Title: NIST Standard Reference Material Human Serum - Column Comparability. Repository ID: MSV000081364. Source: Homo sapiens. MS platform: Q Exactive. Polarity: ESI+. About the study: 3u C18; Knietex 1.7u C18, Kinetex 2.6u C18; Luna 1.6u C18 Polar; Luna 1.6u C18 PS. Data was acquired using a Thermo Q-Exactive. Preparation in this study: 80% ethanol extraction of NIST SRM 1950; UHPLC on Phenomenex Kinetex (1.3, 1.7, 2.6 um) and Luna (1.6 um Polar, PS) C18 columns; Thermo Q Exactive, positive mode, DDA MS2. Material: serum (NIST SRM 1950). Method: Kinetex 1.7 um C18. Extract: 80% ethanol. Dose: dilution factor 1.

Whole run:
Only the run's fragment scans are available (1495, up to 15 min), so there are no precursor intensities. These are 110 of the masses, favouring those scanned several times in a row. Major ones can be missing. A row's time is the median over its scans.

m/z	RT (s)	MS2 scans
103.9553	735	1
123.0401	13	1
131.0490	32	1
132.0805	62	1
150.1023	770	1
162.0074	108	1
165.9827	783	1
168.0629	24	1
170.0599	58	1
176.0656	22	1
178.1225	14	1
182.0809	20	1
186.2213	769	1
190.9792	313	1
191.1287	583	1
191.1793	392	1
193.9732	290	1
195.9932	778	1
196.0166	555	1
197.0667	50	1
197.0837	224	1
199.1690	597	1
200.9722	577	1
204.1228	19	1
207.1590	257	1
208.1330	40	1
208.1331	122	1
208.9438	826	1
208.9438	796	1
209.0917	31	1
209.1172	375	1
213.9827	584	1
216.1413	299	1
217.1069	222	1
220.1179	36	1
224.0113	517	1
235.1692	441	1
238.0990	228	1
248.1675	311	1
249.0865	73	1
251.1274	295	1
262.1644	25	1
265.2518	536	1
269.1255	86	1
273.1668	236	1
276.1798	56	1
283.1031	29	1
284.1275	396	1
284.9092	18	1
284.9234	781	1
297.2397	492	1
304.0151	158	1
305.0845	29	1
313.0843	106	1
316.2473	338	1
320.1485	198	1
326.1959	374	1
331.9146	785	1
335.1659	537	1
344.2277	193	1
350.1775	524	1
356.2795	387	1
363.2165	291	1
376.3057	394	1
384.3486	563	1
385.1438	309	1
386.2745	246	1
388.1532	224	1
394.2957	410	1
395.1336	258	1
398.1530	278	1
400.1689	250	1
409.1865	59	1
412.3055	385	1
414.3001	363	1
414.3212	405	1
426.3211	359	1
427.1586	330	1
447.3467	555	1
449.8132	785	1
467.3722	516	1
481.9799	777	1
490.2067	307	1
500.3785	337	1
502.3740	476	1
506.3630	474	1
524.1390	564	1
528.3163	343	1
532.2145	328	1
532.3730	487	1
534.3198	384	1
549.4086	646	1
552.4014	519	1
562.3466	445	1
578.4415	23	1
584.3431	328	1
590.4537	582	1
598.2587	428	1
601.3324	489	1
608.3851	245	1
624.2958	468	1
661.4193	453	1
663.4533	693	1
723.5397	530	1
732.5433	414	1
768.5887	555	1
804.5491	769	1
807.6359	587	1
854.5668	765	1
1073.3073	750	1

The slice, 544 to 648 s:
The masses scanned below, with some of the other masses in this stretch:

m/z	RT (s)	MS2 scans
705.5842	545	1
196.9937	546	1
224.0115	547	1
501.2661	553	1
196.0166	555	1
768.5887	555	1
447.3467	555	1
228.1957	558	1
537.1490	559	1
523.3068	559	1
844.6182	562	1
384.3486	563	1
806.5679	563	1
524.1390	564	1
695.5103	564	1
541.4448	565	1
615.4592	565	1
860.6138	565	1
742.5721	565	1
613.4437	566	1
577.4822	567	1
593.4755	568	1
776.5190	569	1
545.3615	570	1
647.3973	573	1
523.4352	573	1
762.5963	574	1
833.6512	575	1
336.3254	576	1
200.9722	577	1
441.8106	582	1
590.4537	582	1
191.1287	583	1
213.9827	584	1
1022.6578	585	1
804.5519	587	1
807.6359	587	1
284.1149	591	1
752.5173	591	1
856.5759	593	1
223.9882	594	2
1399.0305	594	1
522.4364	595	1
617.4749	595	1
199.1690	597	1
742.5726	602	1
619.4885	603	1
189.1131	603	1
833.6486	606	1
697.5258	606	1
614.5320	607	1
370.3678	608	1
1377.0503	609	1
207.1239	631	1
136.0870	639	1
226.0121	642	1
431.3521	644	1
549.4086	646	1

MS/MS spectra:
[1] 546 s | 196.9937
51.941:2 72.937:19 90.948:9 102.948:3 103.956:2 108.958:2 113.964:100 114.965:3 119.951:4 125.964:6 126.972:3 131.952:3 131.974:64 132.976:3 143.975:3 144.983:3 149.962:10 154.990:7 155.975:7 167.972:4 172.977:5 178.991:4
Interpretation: Likely inorganic or metal-containing ion.

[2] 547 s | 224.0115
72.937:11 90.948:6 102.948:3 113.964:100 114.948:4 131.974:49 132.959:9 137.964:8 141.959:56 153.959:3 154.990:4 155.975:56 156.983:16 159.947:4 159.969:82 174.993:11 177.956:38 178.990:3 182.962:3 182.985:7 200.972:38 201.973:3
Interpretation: Likely inorganic or metal-containing ion.

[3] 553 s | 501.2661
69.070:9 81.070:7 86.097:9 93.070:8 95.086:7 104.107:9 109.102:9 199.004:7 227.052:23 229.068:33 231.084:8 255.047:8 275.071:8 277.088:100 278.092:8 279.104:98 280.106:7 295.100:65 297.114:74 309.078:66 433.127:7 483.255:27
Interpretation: Precursor loses H2O to 483.255. Tentative composition C21H37N6O8+. This spectrum alone may not be enough to confirm it.

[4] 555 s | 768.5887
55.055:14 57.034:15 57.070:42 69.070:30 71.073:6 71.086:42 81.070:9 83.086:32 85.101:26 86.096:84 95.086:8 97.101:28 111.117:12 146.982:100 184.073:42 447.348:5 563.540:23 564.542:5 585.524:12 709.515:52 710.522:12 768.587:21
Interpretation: Precursor loses C3H9N to 709.515. Tentative composition C42H84NNaO7P+. Likely class: Glycerophospholipids.

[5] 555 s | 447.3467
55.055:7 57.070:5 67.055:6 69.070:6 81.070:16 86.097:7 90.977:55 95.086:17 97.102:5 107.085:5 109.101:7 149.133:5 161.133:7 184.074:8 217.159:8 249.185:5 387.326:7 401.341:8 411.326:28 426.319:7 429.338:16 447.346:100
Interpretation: Precursor loses 2 H2O to 411.326, CH2O2 to 401.341, C2H4O2 to 387.326. Fragments with one fitting formula: 161.133 C12H17+, 95.086 C7H11+, 86.097 C5H12N+, 81.070 C6H9+, 55.055 C4H7+. Formula: undetermined. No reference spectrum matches.

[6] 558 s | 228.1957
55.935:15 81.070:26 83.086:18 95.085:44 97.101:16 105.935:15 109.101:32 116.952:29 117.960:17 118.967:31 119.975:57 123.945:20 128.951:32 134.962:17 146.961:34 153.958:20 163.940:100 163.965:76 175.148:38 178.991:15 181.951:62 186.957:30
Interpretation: Ion formula C13H26NO2+; adduct and structure open. This scan alone may not settle the call. Much of the strong signal is not assigned to this ion.

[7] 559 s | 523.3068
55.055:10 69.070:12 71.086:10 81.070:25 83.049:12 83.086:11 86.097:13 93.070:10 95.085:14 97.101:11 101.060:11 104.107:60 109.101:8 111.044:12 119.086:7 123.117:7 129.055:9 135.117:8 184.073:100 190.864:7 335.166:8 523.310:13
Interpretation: Fragments with one fitting formula: 104.107 C5H14NO+, 95.085 C7H11+, 86.097 C5H12N+, 83.049 C5H7O+, 81.070 C6H9+. Formula: undetermined. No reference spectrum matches.

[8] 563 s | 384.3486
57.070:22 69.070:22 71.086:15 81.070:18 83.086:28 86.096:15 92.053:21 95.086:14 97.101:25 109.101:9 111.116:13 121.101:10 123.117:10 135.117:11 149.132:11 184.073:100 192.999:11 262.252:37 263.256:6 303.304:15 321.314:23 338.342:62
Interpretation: Fragments with one fitting formula: 97.101 C7H13+, 83.086 C6H11+, 81.070 C6H9+, 69.070 C5H9+, 57.070 C4H9+. Formula: undetermined. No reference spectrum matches.

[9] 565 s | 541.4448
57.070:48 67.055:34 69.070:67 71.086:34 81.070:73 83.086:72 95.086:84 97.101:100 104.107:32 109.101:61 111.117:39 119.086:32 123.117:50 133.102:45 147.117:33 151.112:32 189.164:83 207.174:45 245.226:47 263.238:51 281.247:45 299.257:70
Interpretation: Tentative composition C32H61O6+. This ion alone may not settle the call.

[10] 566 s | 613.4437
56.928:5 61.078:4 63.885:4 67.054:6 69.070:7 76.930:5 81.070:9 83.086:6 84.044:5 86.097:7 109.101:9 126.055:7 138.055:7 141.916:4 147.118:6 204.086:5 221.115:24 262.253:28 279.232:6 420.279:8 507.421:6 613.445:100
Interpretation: Fragments with one fitting formula: 126.055 C6H8NO2+, 109.101 C8H13+, 86.097 C5H12N+, 81.070 C6H9+, 69.070 C5H9+. Formula: undetermined. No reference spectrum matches.

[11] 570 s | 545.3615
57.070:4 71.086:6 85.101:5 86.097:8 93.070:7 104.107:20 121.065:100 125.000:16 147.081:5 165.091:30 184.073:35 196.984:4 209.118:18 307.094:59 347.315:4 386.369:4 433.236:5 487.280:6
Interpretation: Fragments with one fitting formula: 121.065 C8H9O+, 104.107 C5H14NO+, 93.070 C7H9+, 86.097 C5H12N+, 71.086 C5H11+. Formula: undetermined. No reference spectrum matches.

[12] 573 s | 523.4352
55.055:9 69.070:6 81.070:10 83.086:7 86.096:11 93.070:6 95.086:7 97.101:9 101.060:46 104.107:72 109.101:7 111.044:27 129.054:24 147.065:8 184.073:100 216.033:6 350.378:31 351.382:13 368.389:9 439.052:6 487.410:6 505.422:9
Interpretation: Fragments with one fitting formula: 129.054 C6H9O3+, 111.044 C6H7O2+, 104.107 C5H14NO+, 101.060 C5H9O2+, 86.096 C5H12N+. Formula: undetermined. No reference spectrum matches.

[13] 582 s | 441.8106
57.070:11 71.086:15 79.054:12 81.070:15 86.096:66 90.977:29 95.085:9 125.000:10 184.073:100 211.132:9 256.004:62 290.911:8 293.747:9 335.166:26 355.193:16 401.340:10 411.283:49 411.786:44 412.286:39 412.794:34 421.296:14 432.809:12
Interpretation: Fragments with one fitting formula: 86.096 C5H12N+, 81.070 C6H9+, 79.054 C6H7+, 71.086 C5H11+, 57.070 C4H9+. Formula: undetermined. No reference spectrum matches.

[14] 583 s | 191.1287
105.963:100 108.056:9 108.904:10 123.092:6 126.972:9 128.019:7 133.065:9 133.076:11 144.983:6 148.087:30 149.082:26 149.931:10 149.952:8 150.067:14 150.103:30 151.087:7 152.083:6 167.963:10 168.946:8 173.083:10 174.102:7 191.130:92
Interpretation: Precursor loses C3H6 to 149.082. Tentative composition C10H15N4+. This scan alone may not settle the call.

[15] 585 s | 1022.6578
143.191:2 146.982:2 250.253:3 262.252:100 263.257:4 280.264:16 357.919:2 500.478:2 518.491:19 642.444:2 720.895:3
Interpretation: Ion C52H96NO18+, likely [M+H]+ of C52H95NO18; structure open. Likely class: Sphingolipids.
Ranked candidates for C52H95NO18 [M+H]+: CCCCCCCCCC=CCCC=CC(O)C(COC1OC(CO)C(OC2OC(CO)C(OC3OC(CO)C(O)C(O)C3O)C(O)C2O)C(O)C1O)NC(=O)CCCCCCCCCCCCCCC 10%; not listed 90%

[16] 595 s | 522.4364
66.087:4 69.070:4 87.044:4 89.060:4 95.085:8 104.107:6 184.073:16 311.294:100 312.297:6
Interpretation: Fragments with one fitting formula: 104.107 C5H14NO+, 95.085 C7H11+. Formula candidates: C28H60NO7+, score 0.10. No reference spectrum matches.

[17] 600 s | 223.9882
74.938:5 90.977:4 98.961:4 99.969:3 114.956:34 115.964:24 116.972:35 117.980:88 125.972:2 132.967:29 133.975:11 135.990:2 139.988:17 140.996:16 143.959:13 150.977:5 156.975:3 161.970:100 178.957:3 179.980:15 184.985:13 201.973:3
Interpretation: Likely inorganic or metal-containing ion.

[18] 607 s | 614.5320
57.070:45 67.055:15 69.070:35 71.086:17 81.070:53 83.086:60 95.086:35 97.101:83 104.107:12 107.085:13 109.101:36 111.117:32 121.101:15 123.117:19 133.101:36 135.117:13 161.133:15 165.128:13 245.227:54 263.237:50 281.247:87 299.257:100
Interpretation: Tentative composition C36H72NO6+.

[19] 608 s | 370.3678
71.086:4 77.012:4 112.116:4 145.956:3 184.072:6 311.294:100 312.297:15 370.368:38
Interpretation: Precursor loses C3H9N to 311.294. Ion formula C23H48NO2+; adduct and structure open. This scan alone may not settle the call.

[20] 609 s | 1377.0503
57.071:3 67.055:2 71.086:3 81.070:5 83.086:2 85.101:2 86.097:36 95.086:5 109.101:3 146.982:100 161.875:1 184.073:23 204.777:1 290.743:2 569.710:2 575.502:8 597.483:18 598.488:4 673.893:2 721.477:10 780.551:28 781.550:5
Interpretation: Fragments with one fitting formula: 95.086 C7H11+, 86.097 C5H12N+, 81.070 C6H9+. Formula: undetermined. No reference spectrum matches.

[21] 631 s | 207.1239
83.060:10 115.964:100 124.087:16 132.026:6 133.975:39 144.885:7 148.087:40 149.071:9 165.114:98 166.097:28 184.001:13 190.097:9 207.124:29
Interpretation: Precursor loses C2H2O to 165.114. Ion formula C10H15N4O+; adduct and structure open.

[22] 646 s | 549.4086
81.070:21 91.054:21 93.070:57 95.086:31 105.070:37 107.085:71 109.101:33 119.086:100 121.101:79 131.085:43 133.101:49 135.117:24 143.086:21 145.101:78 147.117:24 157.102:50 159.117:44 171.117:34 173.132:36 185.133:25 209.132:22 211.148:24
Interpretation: Tentative composition C40H53O+.

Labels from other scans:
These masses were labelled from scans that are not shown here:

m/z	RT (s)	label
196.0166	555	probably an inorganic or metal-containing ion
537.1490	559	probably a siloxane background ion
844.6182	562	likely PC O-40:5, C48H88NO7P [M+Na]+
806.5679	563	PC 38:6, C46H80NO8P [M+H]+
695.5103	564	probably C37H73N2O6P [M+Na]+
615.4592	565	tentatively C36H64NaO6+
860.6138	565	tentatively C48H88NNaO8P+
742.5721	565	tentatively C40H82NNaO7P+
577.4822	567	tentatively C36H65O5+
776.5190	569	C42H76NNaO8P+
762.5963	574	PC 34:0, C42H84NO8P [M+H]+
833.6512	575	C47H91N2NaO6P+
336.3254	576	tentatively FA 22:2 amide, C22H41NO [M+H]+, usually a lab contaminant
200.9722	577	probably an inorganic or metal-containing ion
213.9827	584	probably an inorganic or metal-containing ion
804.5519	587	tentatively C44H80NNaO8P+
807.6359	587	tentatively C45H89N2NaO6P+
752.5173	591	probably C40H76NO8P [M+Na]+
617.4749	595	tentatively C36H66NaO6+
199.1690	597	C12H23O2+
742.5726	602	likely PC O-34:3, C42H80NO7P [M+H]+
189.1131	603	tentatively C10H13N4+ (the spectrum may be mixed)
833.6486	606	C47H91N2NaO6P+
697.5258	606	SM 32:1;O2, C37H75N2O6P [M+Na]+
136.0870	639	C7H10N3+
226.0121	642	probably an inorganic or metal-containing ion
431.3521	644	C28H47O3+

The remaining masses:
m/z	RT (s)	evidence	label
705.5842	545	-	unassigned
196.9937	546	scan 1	probably an inorganic or metal-containing ion
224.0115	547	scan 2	probably an inorganic or metal-containing ion
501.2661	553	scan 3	tentatively C21H37N6O8+
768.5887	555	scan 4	tentatively C42H84NNaO7P+
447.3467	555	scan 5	unassigned
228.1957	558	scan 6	probably C13H26NO2+ (the spectrum may be mixed)
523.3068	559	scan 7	unassigned
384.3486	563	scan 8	unassigned
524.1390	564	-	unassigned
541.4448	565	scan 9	tentatively C32H61O6+
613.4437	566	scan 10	unassigned
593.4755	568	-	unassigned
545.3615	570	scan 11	unassigned
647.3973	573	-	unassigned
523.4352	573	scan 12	unassigned
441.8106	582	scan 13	unassigned
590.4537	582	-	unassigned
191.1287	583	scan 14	tentatively C10H15N4+
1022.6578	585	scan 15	probably C52H95NO18 [M+H]+
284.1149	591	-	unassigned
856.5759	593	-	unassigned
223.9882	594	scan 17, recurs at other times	probably an inorganic or metal-containing ion (perhaps background, or a peak's tail)
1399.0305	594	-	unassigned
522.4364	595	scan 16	unassigned
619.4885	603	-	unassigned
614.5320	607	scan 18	tentatively C36H72NO6+
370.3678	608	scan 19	probably C23H48NO2+
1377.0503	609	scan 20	unassigned
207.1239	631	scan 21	C10H15N4O+
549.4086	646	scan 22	tentatively C40H53O+